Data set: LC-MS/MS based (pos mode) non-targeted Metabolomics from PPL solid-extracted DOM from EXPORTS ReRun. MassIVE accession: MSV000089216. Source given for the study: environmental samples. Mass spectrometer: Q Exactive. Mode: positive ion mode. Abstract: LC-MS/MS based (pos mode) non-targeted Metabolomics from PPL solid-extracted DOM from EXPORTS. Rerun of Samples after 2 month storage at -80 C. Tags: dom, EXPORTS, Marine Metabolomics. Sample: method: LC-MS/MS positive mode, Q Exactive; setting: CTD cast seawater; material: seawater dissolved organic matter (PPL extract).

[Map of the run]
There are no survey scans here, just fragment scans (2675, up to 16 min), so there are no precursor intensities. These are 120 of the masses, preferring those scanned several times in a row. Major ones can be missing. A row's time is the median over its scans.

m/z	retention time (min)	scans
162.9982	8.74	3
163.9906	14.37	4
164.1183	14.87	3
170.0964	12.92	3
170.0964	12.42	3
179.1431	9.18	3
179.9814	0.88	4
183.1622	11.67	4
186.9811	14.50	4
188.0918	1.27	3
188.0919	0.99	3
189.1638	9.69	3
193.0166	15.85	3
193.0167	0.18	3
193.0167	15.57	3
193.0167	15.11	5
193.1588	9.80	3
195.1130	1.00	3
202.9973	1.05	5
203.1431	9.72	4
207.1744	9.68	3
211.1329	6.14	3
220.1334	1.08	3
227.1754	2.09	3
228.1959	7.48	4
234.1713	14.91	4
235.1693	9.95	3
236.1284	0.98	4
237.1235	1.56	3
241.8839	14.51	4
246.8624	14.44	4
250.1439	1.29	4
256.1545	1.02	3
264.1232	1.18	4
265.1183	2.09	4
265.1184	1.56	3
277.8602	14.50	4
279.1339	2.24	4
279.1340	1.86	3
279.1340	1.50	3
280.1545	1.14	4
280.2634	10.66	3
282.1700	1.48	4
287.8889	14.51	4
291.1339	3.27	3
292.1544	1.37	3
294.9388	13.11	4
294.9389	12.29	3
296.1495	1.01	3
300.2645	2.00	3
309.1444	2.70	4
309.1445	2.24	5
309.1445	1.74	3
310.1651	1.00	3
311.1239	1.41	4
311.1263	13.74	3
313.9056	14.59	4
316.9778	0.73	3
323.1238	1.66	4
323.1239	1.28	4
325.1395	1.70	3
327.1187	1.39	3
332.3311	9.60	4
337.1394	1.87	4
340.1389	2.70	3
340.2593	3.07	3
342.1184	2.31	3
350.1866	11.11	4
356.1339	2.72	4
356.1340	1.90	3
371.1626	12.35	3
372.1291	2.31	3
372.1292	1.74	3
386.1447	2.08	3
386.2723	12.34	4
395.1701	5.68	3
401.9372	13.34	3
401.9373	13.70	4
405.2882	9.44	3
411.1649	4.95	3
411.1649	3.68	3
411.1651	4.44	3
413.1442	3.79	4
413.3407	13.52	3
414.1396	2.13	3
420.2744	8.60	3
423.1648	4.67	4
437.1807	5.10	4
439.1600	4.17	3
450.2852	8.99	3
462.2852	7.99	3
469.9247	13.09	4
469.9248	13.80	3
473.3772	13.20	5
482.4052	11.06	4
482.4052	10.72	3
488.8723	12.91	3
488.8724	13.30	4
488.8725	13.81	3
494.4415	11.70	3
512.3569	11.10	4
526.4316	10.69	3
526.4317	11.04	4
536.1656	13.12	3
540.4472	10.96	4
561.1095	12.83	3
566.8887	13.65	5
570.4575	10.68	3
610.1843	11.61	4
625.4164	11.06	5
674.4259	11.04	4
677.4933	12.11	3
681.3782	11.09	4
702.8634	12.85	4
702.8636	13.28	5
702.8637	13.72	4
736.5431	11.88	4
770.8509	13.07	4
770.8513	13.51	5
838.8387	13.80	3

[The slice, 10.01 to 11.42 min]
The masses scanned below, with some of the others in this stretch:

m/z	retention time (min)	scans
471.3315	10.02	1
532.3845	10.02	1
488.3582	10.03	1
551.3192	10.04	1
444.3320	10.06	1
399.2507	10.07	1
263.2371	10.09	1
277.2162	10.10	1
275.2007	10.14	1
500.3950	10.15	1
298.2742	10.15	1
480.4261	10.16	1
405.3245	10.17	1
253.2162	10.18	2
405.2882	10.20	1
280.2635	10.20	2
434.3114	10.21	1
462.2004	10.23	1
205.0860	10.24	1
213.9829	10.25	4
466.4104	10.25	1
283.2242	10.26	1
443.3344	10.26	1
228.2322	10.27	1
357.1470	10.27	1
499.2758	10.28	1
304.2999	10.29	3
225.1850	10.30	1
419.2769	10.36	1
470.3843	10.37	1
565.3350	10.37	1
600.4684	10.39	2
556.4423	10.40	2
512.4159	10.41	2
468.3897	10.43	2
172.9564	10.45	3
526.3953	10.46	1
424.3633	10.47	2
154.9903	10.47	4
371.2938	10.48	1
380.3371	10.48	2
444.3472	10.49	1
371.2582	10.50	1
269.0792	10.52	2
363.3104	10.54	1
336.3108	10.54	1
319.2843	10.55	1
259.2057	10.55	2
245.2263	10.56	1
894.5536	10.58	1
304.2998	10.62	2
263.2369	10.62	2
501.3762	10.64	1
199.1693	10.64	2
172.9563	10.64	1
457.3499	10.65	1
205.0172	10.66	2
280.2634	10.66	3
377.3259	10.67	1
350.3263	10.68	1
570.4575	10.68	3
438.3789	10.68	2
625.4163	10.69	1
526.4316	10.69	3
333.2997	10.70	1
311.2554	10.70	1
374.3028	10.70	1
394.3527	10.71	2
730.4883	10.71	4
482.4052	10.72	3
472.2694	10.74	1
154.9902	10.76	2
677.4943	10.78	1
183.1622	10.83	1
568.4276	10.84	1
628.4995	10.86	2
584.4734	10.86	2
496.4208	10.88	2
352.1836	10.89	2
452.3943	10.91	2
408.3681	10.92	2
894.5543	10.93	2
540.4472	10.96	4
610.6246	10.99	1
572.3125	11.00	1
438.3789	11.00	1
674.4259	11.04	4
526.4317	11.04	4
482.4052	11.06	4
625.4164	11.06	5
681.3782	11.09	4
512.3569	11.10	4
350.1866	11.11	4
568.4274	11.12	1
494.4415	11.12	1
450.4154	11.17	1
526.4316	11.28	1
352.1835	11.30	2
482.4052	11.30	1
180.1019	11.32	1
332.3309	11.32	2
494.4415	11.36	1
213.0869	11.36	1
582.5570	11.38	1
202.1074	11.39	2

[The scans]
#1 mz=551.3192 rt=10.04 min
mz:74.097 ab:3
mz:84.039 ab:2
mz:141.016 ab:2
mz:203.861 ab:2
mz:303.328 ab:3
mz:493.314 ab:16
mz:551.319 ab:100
Ion C28H48NaO9+, likely [M+Na]+ of C28H48O9; structure open. This ion alone may not settle the call. (p = 0.93).
Annotated peaks: m/z 551.319 C28H48NaO9+ (precursor); m/z 493.314 C26H46NaO7+; m/z 141.016 C4H6NaO4+

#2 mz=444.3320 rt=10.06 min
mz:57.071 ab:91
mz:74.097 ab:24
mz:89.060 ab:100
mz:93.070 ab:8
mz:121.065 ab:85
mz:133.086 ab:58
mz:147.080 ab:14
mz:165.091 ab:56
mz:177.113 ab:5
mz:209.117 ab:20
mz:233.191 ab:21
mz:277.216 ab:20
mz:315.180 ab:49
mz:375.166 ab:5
Composition C24H46NO6+; not identified further. (p = 1.00).
Annotated peaks: m/z 315.180 C16H27O6+; m/z 233.191 C16H25O+; m/z 209.117 C12H17O3+; m/z 165.091 C10H13O2+; m/z 147.080 C10H11O+; m/z 121.065 C8H9O+; m/z 93.070 C7H9+; m/z 57.071 C4H9+

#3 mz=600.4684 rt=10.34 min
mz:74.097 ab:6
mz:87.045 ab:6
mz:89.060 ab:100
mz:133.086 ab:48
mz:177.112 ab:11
Likely Polidocanol, CCCCCCCCCCCCOCCOCCOCCOCCOCCOCCOCCOCCOCCO or a close isomer (C30H62O10, [M+NH4]+). (p = 0.88). Class: Organooxygen compounds.
Annotated peaks: m/z 177.112 C8H17O4+; m/z 133.086 C6H13O3+; m/z 89.060 C4H9O2+; m/z 87.045 C4H7O2+

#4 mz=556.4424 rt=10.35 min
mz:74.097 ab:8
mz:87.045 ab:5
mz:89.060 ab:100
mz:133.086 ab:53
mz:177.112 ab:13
Likely Octaethylene glycol monododecyl ether, CCCCCCCCCCCCOCCOCCOCCOCCOCCOCCOCCOCCO or a close isomer (C28H58O9, [M+NH4]+). (p = 0.71).
Annotated peaks: m/z 177.112 C8H17O4+; m/z 133.086 C6H13O3+; m/z 89.060 C4H9O2+; m/z 87.045 C4H7O2+

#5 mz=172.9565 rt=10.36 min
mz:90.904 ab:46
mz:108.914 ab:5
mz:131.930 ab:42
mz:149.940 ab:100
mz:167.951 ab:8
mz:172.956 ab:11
Likely inorganic or metal-containing ion. (p = 0.80)

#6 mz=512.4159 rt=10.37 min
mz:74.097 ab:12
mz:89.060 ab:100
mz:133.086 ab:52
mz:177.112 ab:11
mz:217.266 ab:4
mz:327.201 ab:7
[M+NH4]+ of C26H54O8; a weak lead is Dodecylheptaglycol, CCCCCCCCCCCCOCCOCCOCCOCCOCCOCCOCCO or something close to it. (p = 0.57). Class: Organooxygen compounds.
Annotated peaks: m/z 177.112 C8H17O4+; m/z 133.086 C6H13O3+; m/z 89.060 C4H9O2+

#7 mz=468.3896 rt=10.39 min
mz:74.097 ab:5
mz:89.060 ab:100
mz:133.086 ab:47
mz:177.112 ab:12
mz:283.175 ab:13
Ion C24H54NO7+, likely [M+NH4]+ of C24H50O7; structure open. (p = 0.89).
Ranked candidates for C24H50O7 [M+NH4]+: Hexaethylene glycol monododecyl ether, CCCCCCCCCCCCOCCOCCOCCOCCOCCOCCO (15%); CCCCCCCCCCC(C)OCCOCCOCCOCCOCCOCCO (in silico) (5%); CCCCCCCC(CCCC)OCCOCCOCCOCCOCCOCCO (4%); not listed (76%)
Annotated peaks: m/z 283.175 C12H27O7+

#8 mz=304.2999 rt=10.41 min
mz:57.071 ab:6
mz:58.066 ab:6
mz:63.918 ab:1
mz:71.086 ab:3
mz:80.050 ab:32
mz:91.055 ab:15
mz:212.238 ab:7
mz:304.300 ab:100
Likely Benzododecinium, CCCCCCCCCCCC[N+](C)(C)Cc1ccccc1 or a close isomer (C21H38N, [M]+). (p = 0.71).
Annotated peaks: m/z 304.300 C21H38N+ (precursor); m/z 212.238 C14H30N+; m/z 91.055 C7H7+; m/z 80.050 C5H6N+; m/z 71.086 C5H11+; m/z 58.066 C3H8N+; m/z 57.071 C4H9+

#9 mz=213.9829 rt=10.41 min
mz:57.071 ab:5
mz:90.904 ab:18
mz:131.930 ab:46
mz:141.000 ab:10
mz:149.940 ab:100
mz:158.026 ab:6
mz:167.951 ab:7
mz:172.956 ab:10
Likely inorganic or metal-containing ion. (p = 0.80)

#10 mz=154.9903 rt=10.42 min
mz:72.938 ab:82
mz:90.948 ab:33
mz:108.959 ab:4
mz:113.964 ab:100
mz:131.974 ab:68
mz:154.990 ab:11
Likely inorganic or metal-containing ion. (p = 0.80)

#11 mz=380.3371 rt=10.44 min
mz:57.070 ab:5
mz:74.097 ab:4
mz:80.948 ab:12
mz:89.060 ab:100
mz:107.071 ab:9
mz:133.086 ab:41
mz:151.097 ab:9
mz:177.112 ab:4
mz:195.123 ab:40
[M+NH4]+ of C20H42O5; a weak lead is 3,6,9,12-Tetraoxatetracosan-1-ol, CCCCCCCCCCCCOCCOCCOCCOCCO or something close to it. (p = 0.68).
Annotated peaks: m/z 195.123 C8H19O5+; m/z 151.097 C6H15O4+; m/z 107.071 C4H11O3+; m/z 57.070 C4H9+

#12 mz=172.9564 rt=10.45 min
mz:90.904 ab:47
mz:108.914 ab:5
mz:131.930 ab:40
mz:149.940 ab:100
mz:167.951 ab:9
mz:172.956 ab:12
Likely inorganic or metal-containing ion. (p = 0.80)

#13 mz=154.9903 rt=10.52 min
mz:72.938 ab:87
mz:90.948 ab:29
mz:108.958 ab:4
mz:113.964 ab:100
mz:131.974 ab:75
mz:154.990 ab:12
Likely inorganic or metal-containing ion. (p = 0.80)

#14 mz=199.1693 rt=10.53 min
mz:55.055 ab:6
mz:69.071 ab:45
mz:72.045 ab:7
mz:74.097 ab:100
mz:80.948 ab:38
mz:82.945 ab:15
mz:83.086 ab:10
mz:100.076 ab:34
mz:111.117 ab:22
Composition C12H23O2+; not identified further. Much of the strong signal is not assigned to this ion.

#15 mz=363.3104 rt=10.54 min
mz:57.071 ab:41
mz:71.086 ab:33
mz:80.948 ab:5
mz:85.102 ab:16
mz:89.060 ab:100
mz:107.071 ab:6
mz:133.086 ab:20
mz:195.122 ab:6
Comes out with scan 11, and the two masses fit one molecule, C20H42O5, as [M+NH4]+ there and [M+H]+ here. [M+H]+, C20H42O5, CCCCCCCCCCCCOCCOCCOCCOCCO, 3,6,9,12-Tetraoxatetracosan-1-ol [level 2] Chain isomers are possible.
Annotated peaks: m/z 195.122 C8H19O5+; m/z 107.071 C4H11O3+; m/z 85.102 C6H13+; m/z 71.086 C5H11+; m/z 57.071 C4H9+

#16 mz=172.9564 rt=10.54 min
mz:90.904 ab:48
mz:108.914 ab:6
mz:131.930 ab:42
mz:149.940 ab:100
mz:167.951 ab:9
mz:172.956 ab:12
Likely inorganic or metal-containing ion. (p = 0.80)

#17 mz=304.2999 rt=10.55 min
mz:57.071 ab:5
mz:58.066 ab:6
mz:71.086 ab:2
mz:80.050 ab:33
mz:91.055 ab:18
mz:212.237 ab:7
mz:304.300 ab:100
Likely Benzododecinium, CCCCCCCCCCCC[N+](C)(C)Cc1ccccc1 or a close isomer (C21H38N, [M]+). (p = 0.71).
Annotated peaks: m/z 304.300 C21H38N+ (precursor); m/z 212.237 C14H30N+; m/z 91.055 C7H7+; m/z 80.050 C5H6N+; m/z 71.086 C5H11+; m/z 58.066 C3H8N+; m/z 57.071 C4H9+

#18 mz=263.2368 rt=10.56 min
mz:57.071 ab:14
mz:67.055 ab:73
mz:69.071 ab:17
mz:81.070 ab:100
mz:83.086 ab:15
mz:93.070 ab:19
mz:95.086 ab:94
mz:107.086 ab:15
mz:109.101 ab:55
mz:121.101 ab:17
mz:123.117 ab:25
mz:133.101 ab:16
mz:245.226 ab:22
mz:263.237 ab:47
Composition C18H31O+; not identified further. (p = 1.00).
Annotated peaks: m/z 263.237 C18H31O+ (precursor); m/z 245.226 C18H29+; m/z 133.101 C10H13+; m/z 123.117 C9H15+; m/z 121.101 C9H13+; m/z 109.101 C8H13+; m/z 107.086 C8H11+; m/z 95.086 C7H11+; m/z 93.070 C7H9+; m/z 83.086 C6H11+; m/z 81.070 C6H9+; m/z 69.071 C5H9+; m/z 67.055 C5H7+; m/z 57.071 C4H9+

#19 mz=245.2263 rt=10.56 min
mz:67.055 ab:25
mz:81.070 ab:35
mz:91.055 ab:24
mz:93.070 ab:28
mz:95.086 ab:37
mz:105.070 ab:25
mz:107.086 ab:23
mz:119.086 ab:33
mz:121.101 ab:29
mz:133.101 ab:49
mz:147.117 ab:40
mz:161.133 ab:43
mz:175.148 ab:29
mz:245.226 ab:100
Composition C18H29+; not identified further. (p = 1.00).
Annotated peaks: m/z 245.226 C18H29+ (precursor); m/z 175.148 C13H19+; m/z 161.133 C12H17+; m/z 147.117 C11H15+; m/z 133.101 C10H13+; m/z 121.101 C9H13+; m/z 119.086 C9H11+; m/z 107.086 C8H11+; m/z 105.070 C8H9+; m/z 95.086 C7H11+; m/z 93.070 C7H9+; m/z 91.055 C7H7+; m/z 81.070 C6H9+; m/z 67.055 C5H7+

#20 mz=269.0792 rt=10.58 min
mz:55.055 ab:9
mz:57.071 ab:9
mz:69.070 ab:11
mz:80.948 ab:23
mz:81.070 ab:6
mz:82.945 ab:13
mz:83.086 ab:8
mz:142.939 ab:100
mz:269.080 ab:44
Fragments with one fitting formula: 83.086 C6H11+, 81.070 C6H9+, 69.070 C5H9+.

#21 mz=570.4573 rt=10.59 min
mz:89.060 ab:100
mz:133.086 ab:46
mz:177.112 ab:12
Ion C29H64NO9+, likely [M+NH4]+ of C29H60O9; structure open. (p = 0.95). Class: Organooxygen compounds.
Ranked candidates for C29H60O9 [M+NH4]+: CCCCCCCCCCCC(C)OCCOCCOCCOCCOCCOCCOCCOCCO (26%); CCCCCCCCCCCCCOCCOCCOCCOCCOCCOCCOCCOCCO (14%); CCCCCCCCCCC(CC)OCCOCCOCCOCCOCCOCCOCCOCCO (in silico) (4%); CCCCCCC(CCCCCC)OCCOCCOCCOCCOCCOCCOCCOCCO (in silico) (3%); not listed (53%)
Annotated peaks: m/z 177.112 C8H17O4+; m/z 133.086 C6H13O3+; m/z 89.060 C4H9O2+

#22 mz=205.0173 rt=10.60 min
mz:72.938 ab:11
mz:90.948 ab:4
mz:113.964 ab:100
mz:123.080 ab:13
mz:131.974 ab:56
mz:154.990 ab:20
Likely inorganic or metal-containing ion. (p = 0.80)

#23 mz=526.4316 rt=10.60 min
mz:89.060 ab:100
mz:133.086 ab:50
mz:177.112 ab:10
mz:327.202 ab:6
Ion C27H60NO8+, likely [M+NH4]+ of C27H56O8; structure open. (p = 0.98). Class: Organooxygen compounds.
Ranked candidates for C27H56O8 [M+NH4]+: CCCCCCCCCCCCCOCCOCCOCCOCCOCCOCCOCCO (19%); CCCCCCCCCCCC(C)OCCOCCOCCOCCOCCOCCOCCO (in silico) (10%); not listed (71%)
Annotated peaks: m/z 327.202 C14H31O8+

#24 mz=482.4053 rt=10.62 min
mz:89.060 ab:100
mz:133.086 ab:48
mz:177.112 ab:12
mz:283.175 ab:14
Ion C25H56NO7+, likely [M+NH4]+ of C25H52O7; structure open. (p = 0.89). Class: Organooxygen compounds.
Ranked candidates for C25H52O7 [M+NH4]+: CCCCCCCCCCCCCOCCOCCOCCOCCOCCOCCO (27%); CCCCCCCCCCCC(C)OCCOCCOCCOCCOCCOCCO (in silico) (8%); not listed (65%)
Annotated peaks: m/z 283.175 C12H27O7+

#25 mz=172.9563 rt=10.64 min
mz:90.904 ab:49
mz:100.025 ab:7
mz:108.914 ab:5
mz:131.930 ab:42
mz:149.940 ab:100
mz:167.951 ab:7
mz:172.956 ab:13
Likely inorganic or metal-containing ion. (p = 0.80)

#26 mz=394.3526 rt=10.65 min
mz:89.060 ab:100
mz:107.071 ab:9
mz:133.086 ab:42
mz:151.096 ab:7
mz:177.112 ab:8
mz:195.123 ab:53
Ion C21H48NO5+, likely [M+NH4]+ of C21H44O5; structure open. (p = 0.98).
Ranked candidates for C21H44O5 [M+NH4]+: 2-[2-[2-(2-tridecoxyethoxy)ethoxy]ethoxy]ethanol, CCCCCCCCCCCCCOCCOCCOCCOCCO (13%); 2-[2-[2-(2-tridecan-7-yloxyethoxy)ethoxy]ethoxy]ethanol, CCCCCCC(CCCCCC)OCCOCCOCCOCCO (6%); CCCCCCCCCCCC(C)OCCOCCOCCOCCO (in silico) (4%); not listed (77%)
Annotated peaks: m/z 195.123 C8H19O5+; m/z 151.096 C6H15O4+; m/z 107.071 C4H11O3+

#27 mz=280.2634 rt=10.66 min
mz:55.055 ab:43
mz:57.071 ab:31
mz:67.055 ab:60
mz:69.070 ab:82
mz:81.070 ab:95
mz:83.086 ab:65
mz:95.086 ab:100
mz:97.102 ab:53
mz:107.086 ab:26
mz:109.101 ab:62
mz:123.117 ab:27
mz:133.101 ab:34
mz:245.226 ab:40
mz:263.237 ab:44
A weak lead: FA 18:2 amide, C18H33NO, [M+H]+. (p = 0.66).
Annotated peaks: m/z 263.237 C18H31O+; m/z 245.226 C18H29+; m/z 133.101 C10H13+; m/z 123.117 C9H15+; m/z 109.101 C8H13+; m/z 107.086 C8H11+; m/z 97.102 C7H13+; m/z 95.086 C7H11+; m/z 83.086 C6H11+; m/z 81.070 C6H9+; m/z 69.070 C5H9+; m/z 67.055 C5H7+; m/z 57.071 C4H9+; m/z 55.055 C4H7+

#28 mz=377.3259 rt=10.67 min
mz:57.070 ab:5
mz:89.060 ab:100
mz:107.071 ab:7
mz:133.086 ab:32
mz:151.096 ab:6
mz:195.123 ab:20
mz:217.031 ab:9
Appears at about the same time as scan 26, and the two masses fit one molecule, C21H44O5, as [M+NH4]+ there and [M+H]+ here. [M+H]+ of C21H44O5; a weak lead is 2-[2-[2-(2-tridecoxyethoxy)ethoxy]ethoxy]ethanol, CCCCCCCCCCCCCOCCOCCOCCOCCO or something close to it. (p = 0.57).
Annotated peaks: m/z 195.123 C8H19O5+; m/z 151.096 C6H15O4+; m/z 107.071 C4H11O3+; m/z 57.070 C4H9+

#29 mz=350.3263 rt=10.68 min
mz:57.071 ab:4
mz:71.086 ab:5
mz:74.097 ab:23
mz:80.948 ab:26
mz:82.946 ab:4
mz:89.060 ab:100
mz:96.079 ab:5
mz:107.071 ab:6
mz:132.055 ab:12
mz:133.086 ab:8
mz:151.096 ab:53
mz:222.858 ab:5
Composition C19H44NO4+; not identified further. (p = 0.93). Class: Organooxygen compounds.
Annotated peaks: m/z 151.096 C6H15O4+; m/z 107.071 C4H11O3+; m/z 71.086 C5H11+; m/z 57.071 C4H9+

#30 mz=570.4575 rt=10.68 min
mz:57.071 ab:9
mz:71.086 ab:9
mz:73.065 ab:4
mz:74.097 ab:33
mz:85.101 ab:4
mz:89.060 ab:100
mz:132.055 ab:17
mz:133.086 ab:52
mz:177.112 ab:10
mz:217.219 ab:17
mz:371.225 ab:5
Tentative composition C29H64NO9+. (p = 0.83).
Annotated peaks: m/z 177.112 C8H17O4+; m/z 133.086 C6H13O3+; m/z 89.060 C4H9O2+; m/z 85.101 C6H13+; m/z 73.065 C4H9O+; m/z 71.086 C5H11+; m/z 57.071 C4H9+

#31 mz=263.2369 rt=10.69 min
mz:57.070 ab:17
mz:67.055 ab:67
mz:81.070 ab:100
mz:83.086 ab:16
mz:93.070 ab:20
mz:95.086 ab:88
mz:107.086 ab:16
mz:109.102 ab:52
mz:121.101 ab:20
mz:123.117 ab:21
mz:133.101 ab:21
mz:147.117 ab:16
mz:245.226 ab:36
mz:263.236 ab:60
Appears at about the same time as scan 27, and the two masses fit one molecule, C18H33NO, as [M+H]+ there and [M+H-NH3]+ here. So this ion is probably C18H31O+.
Annotated peaks: m/z 263.236 C18H31O+ (precursor); m/z 245.226 C18H29+; m/z 147.117 C11H15+; m/z 133.101 C10H13+; m/z 123.117 C9H15+; m/z 121.101 C9H13+; m/z 109.102 C8H13+; m/z 107.086 C8H11+; m/z 95.086 C7H11+; m/z 93.070 C7H9+; m/z 83.086 C6H11+; m/z 81.070 C6H9+; m/z 67.055 C5H7+; m/z 57.070 C4H9+

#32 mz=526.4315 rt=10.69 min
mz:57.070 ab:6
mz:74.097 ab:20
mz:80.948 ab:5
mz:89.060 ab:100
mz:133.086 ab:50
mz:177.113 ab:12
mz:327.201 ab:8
Tentative composition C27H60NO8+. (p = 0.62).
Annotated peaks: m/z 327.201 C14H31O8+; m/z 57.070 C4H9+

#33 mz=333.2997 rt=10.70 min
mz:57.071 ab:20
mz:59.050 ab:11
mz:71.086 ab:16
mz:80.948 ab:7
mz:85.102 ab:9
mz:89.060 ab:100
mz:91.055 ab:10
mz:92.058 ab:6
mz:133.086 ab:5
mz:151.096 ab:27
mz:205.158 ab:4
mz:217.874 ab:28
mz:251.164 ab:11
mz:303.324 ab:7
[M+H]+ of C19H40O4; a weak lead is 2-[2-(2-tridecoxyethoxy)ethoxy]ethanol, CCCCCCCCCCCCCOCCOCCOCCO or something close to it. (p = 0.60). Class: Organooxygen compounds.
Annotated peaks: m/z 151.096 C6H15O4+; m/z 91.055 C7H7+; m/z 85.102 C6H13+; m/z 71.086 C5H11+; m/z 59.050 C3H7O+; m/z 57.071 C4H9+

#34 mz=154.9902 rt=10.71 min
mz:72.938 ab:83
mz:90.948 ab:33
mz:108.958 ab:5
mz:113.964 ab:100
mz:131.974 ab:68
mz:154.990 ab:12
Likely inorganic or metal-containing ion. (p = 0.80)

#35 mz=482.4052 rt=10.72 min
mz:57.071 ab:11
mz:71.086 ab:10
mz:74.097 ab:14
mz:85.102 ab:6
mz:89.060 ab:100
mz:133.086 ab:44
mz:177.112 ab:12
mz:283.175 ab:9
Ion C25H56NO7+, likely [M+NH4]+ of C25H52O7; structure open. (p = 0.97).
Annotated peaks: m/z 283.175 C12H27O7+; m/z 85.102 C6H13+; m/z 71.086 C5H11+; m/z 57.071 C4H9+

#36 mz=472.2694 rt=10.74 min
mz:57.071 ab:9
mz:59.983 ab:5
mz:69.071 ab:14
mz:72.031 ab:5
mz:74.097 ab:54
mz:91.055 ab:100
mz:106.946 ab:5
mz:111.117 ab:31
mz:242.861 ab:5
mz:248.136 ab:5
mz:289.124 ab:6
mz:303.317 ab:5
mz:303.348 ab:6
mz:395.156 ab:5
Composition C27H38NO6+; not identified further. (p = 0.95). Class: Benzene and substituted derivatives.
Annotated peaks: m/z 111.117 C8H15+; m/z 91.055 C7H7+; m/z 69.071 C5H9+; m/z 57.071 C4H9+

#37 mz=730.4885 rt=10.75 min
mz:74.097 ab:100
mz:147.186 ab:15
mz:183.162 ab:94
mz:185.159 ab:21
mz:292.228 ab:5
Fragments with one fitting formula: 74.097 C4H12N+. Formula candidates: C42H68NO9+ 0.46.

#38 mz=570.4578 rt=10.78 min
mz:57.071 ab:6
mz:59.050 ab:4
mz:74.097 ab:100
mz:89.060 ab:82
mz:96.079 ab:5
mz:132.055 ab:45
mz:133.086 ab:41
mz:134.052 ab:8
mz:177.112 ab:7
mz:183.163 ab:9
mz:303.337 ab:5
Tentative composition C29H64NO9+. (p = 0.83).
Annotated peaks: m/z 177.112 C8H17O4+; m/z 133.086 C6H13O3+; m/z 89.060 C4H9O2+; m/z 59.050 C3H7O+; m/z 57.071 C4H9+

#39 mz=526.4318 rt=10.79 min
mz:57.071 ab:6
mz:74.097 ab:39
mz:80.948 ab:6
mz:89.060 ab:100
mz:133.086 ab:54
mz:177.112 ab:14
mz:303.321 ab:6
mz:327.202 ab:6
Tentative composition C27H60NO8+. (p = 0.62). Class: Organooxygen compounds.
Annotated peaks: m/z 327.202 C14H31O8+; m/z 57.071 C4H9+

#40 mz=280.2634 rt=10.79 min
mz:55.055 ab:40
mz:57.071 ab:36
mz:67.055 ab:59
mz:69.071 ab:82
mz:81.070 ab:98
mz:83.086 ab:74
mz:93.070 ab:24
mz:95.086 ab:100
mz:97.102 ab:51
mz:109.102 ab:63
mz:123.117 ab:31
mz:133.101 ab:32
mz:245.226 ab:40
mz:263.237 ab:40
A weak lead: FA 18:2 amide, C18H33NO, [M+H]+. (p = 0.66).
Annotated peaks: m/z 263.237 C18H31O+; m/z 245.226 C18H29+; m/z 133.101 C10H13+; m/z 123.117 C9H15+; m/z 109.102 C8H13+; m/z 97.102 C7H13+; m/z 95.086 C7H11+; m/z 93.070 C7H9+; m/z 83.086 C6H11+; m/z 81.070 C6H9+; m/z 69.071 C5H9+; m/z 67.055 C5H7+; m/z 57.071 C4H9+; m/z 55.055 C4H7+

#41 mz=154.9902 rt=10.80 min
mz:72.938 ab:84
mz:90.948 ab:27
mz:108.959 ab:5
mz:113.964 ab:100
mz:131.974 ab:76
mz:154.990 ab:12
Likely inorganic or metal-containing ion. (p = 0.80)

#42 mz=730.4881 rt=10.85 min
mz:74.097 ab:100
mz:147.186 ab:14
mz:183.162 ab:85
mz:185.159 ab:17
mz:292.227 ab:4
Fragments with one fitting formula: 74.097 C4H12N+. Formula candidates: C42H68NO9+ 0.30.

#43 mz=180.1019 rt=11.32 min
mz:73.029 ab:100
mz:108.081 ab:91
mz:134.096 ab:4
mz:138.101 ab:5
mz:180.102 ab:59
Composition C10H14NO2+; not identified further. (p = 1.00).
Ranked candidates for C10H13NO2 [M+H]+: 3-hydroxy-N-(4-methylphenyl)propanamide, Cc1ccc(NC(=O)CCO)cc1 (7%); 5-(3-hydroxypropionyl)-2,3-dihydro-1H-pyrrolizine, O=C(CCO)c1ccc2n1CCC2 (3%); not listed (90%)
Annotated peaks: m/z 180.102 C10H14NO2+ (precursor); m/z 108.081 C7H10N+; m/z 73.029 C3H5O2+

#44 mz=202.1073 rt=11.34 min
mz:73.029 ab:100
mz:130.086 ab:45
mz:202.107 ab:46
Composition C9H16NO4+; not identified further. (p = 0.99). Class: Carboxylic acids and derivatives.
Annotated peaks: m/z 202.107 C9H16NO4+ (precursor); m/z 130.086 C6H12NO2+; m/z 73.029 C3H5O2+

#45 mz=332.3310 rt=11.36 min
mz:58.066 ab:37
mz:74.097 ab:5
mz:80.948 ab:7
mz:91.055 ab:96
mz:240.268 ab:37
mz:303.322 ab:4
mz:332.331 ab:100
Benzyl-dimethyl-tetradecylammonium, CCCCCCCCCCCCCC[N+](C)(C)Cc1ccccc1 or a close isomer (C23H42N, [M]+). (p = 0.95).
Ranked candidates for C23H42N [M]+: Benzyl-dimethyl-tetradecylammonium, CCCCCCCCCCCCCC[N+](C)(C)Cc1ccccc1 (48%); not listed (52%)
Annotated peaks: m/z 332.331 C23H42N+ (precursor); m/z 240.268 C16H34N+; m/z 91.055 C7H7+; m/z 74.097 C4H12N+; m/z 58.066 C3H8N+

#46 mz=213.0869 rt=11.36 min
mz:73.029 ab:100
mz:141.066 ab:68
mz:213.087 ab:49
Ion C9H13N2O4+, likely [M+H]+ of C9H12N2O4; structure open. (p = 0.91).
Annotated peaks: m/z 213.087 C9H13N2O4+ (precursor); m/z 141.066 C6H9N2O2+; m/z 73.029 C3H5O2+

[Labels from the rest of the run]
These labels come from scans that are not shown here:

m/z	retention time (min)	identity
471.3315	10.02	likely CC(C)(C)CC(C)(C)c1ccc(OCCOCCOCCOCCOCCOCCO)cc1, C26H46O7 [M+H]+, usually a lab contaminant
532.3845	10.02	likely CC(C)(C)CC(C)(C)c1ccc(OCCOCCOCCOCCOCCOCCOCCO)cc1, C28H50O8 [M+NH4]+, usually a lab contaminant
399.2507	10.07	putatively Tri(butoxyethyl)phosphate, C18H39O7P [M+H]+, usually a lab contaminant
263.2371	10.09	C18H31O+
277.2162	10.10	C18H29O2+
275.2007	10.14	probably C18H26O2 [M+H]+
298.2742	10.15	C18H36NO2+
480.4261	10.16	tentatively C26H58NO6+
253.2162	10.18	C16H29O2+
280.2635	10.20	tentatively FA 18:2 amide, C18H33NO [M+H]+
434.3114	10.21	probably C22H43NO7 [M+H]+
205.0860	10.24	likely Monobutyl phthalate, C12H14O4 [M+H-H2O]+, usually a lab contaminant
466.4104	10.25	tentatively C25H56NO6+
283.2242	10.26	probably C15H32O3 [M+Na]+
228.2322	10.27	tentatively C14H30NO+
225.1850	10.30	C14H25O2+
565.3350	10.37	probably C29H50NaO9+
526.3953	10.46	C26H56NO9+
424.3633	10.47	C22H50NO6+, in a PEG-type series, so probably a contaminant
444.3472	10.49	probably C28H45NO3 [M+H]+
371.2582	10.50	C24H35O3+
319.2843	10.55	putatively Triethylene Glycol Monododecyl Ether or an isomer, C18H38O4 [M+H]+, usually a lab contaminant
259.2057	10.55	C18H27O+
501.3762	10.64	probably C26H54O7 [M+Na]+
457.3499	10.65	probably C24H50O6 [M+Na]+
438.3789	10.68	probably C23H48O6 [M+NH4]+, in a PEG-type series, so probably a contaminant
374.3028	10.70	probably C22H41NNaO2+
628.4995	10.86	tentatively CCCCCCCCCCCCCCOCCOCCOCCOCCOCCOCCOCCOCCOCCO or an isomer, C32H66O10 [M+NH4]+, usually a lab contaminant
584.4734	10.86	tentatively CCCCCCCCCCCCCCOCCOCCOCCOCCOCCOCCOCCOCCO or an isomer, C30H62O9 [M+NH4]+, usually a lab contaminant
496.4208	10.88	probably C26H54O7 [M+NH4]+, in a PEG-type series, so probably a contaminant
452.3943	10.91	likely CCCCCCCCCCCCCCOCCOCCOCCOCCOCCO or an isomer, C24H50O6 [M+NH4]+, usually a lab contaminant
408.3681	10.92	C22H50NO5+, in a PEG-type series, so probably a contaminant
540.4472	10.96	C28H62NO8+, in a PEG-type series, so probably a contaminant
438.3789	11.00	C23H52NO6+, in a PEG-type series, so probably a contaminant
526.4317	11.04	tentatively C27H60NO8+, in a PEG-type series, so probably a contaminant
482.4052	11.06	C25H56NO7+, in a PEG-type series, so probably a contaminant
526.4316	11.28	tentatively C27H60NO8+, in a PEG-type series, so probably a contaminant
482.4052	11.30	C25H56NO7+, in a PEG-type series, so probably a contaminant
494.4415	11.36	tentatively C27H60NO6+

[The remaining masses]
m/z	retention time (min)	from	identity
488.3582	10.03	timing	probably [M+NH4]+ of the molecule that gives 471.3315 (C26H46O7), usually a lab contaminant
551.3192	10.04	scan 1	probably C28H48O9 [M+Na]+
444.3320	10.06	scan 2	C24H46NO6+, in a PEG-type series, so probably a contaminant
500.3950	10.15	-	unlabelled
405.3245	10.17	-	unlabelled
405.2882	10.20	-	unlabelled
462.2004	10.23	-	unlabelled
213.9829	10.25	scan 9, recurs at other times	probably an inorganic or metal-containing ion (perhaps background, or a peak's tail)
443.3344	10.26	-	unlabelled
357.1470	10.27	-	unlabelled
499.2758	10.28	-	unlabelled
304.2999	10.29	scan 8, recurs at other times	likely Benzododecinium or an isomer, C21H38N [M]+, usually a lab contaminant (perhaps background, or a peak's tail)
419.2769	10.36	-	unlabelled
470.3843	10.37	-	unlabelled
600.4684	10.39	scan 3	likely Polidocanol or an isomer, C30H62O10 [M+NH4]+, usually a lab contaminant
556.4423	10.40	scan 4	likely Octaethylene glycol monododecyl ether or an isomer, C28H58O9 [M+NH4]+, usually a lab contaminant
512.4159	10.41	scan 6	tentatively Dodecylheptaglycol or an isomer, C26H54O8 [M+NH4]+, usually a lab contaminant
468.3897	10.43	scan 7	probably C24H50O7 [M+NH4]+, in a PEG-type series, so probably a contaminant
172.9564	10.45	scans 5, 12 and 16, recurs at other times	probably an inorganic or metal-containing ion (perhaps background, or a peak's tail)
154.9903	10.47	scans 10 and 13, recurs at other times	probably an inorganic or metal-containing ion (perhaps background, or a peak's tail)
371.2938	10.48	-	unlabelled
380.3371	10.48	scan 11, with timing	probably [M+NH4]+ of the molecule that gives 363.3104 (putatively 3,6,9,12-Tetraoxatetracosan-1-ol or an isomer), usually a lab contaminant
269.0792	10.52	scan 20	unlabelled
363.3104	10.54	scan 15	putatively 3,6,9,12-Tetraoxatetracosan-1-ol or an isomer, C20H42O5 [M+H]+, usually a lab contaminant
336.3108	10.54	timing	probably [M+NH4]+ of the molecule that gives 319.2843 (putatively Triethylene Glycol Monododecyl Ether or an isomer), usually a lab contaminant
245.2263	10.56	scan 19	C18H29+
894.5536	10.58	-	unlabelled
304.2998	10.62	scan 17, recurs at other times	likely Benzododecinium or an isomer, C21H38N [M]+, usually a lab contaminant (perhaps background, or a peak's tail)
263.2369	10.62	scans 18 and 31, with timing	probably [M+H-NH3]+ of the molecule that gives 280.2634 (tentatively FA 18:2 amide)
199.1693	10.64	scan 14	probably C12H23O2+ (the spectrum may be mixed)
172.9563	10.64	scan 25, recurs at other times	probably an inorganic or metal-containing ion (perhaps background, or a peak's tail)
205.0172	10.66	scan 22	probably an inorganic or metal-containing ion
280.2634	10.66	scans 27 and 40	tentatively FA 18:2 amide, C18H33NO [M+H]+
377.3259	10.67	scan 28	tentatively 2-[2-[2-(2-tridecoxyethoxy)ethoxy]ethoxy]ethanol or an isomer, C21H44O5 [M+H]+, usually a lab contaminant
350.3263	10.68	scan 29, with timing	probably [M+NH4]+ of the molecule that gives 333.2997 (tentatively 2-[2-(2-tridecoxyethoxy)ethoxy]ethanol or an isomer), usually a lab contaminant
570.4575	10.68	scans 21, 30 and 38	probably C29H60O9 [M+NH4]+, in a PEG-type series, so probably a contaminant
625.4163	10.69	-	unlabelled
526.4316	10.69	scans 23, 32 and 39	probably C27H56O8 [M+NH4]+, in a PEG-type series, so probably a contaminant
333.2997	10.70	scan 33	tentatively 2-[2-(2-tridecoxyethoxy)ethoxy]ethanol or an isomer, C19H40O4 [M+H]+, usually a lab contaminant
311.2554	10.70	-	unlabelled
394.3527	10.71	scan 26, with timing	probably [M+NH4]+ of the molecule that gives 377.3259 (C21H44O5), usually a lab contaminant
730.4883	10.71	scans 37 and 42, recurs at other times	unlabelled (perhaps background, or a peak's tail)
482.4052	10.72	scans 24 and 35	probably C25H52O7 [M+NH4]+, in a PEG-type series, so probably a contaminant
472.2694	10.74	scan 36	C27H38NO6+
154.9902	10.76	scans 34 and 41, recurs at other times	probably an inorganic or metal-containing ion (perhaps background, or a peak's tail)
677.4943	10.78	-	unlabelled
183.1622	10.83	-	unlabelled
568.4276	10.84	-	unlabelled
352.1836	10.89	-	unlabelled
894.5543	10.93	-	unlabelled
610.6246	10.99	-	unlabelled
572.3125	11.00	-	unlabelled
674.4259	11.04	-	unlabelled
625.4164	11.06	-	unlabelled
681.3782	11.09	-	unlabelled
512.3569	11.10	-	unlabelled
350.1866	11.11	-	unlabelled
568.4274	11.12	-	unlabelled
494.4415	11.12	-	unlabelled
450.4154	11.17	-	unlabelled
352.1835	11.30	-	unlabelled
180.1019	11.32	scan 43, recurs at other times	C10H14NO2+ (perhaps background, or a peak's tail)
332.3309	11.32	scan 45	Benzyl-dimethyl-tetradecylammonium or an isomer, C23H42N [M]+, usually a lab contaminant
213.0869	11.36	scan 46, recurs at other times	probably C9H12N2O4 [M+H]+ (perhaps background, or a peak's tail)
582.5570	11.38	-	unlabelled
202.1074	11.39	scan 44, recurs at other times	C9H16NO4+ (perhaps background, or a peak's tail)

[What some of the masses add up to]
- At 10.02 min, 2 masses probably come from one molecule, likely CC(C)(C)CC(C)(C)c1ccc(OCCOCCOCCOCCOCCOCCO)cc1 (C26H46O7), usually a lab contaminant: 471.3315 [M+H]+ and 488.3582 [M+NH4]+.
- At 10.54 min, 2 masses probably come from one molecule, putatively 3,6,9,12-Tetraoxatetracosan-1-ol or an isomer (C20H42O5), usually a lab contaminant: 363.3104 [M+H]+ and 380.3371 [M+NH4]+.
- At 10.55 min, 2 masses probably come from one molecule, putatively Triethylene Glycol Monododecyl Ether or an isomer (C18H38O4), usually a lab contaminant: 319.2843 [M+H]+ and 336.3108 [M+NH4]+.
- At 10.66 min, 2 masses probably come from one molecule, tentatively FA 18:2 amide (C18H33NO): 280.2634 [M+H]+ and 263.2369 [M+H-NH3]+.
- At 10.67 min, 2 masses probably come from one molecule, tentatively 2-[2-[2-(2-tridecoxyethoxy)ethoxy]ethoxy]ethanol or an isomer (C21H44O5), usually a lab contaminant: 377.3259 [M+H]+ and 394.3527 [M+NH4]+.
- At 10.70 min, 2 masses probably come from one molecule, tentatively 2-[2-(2-tridecoxyethoxy)ethoxy]ethanol or an isomer (C19H40O4), usually a lab contaminant: 333.2997 [M+H]+ and 350.3263 [M+NH4]+.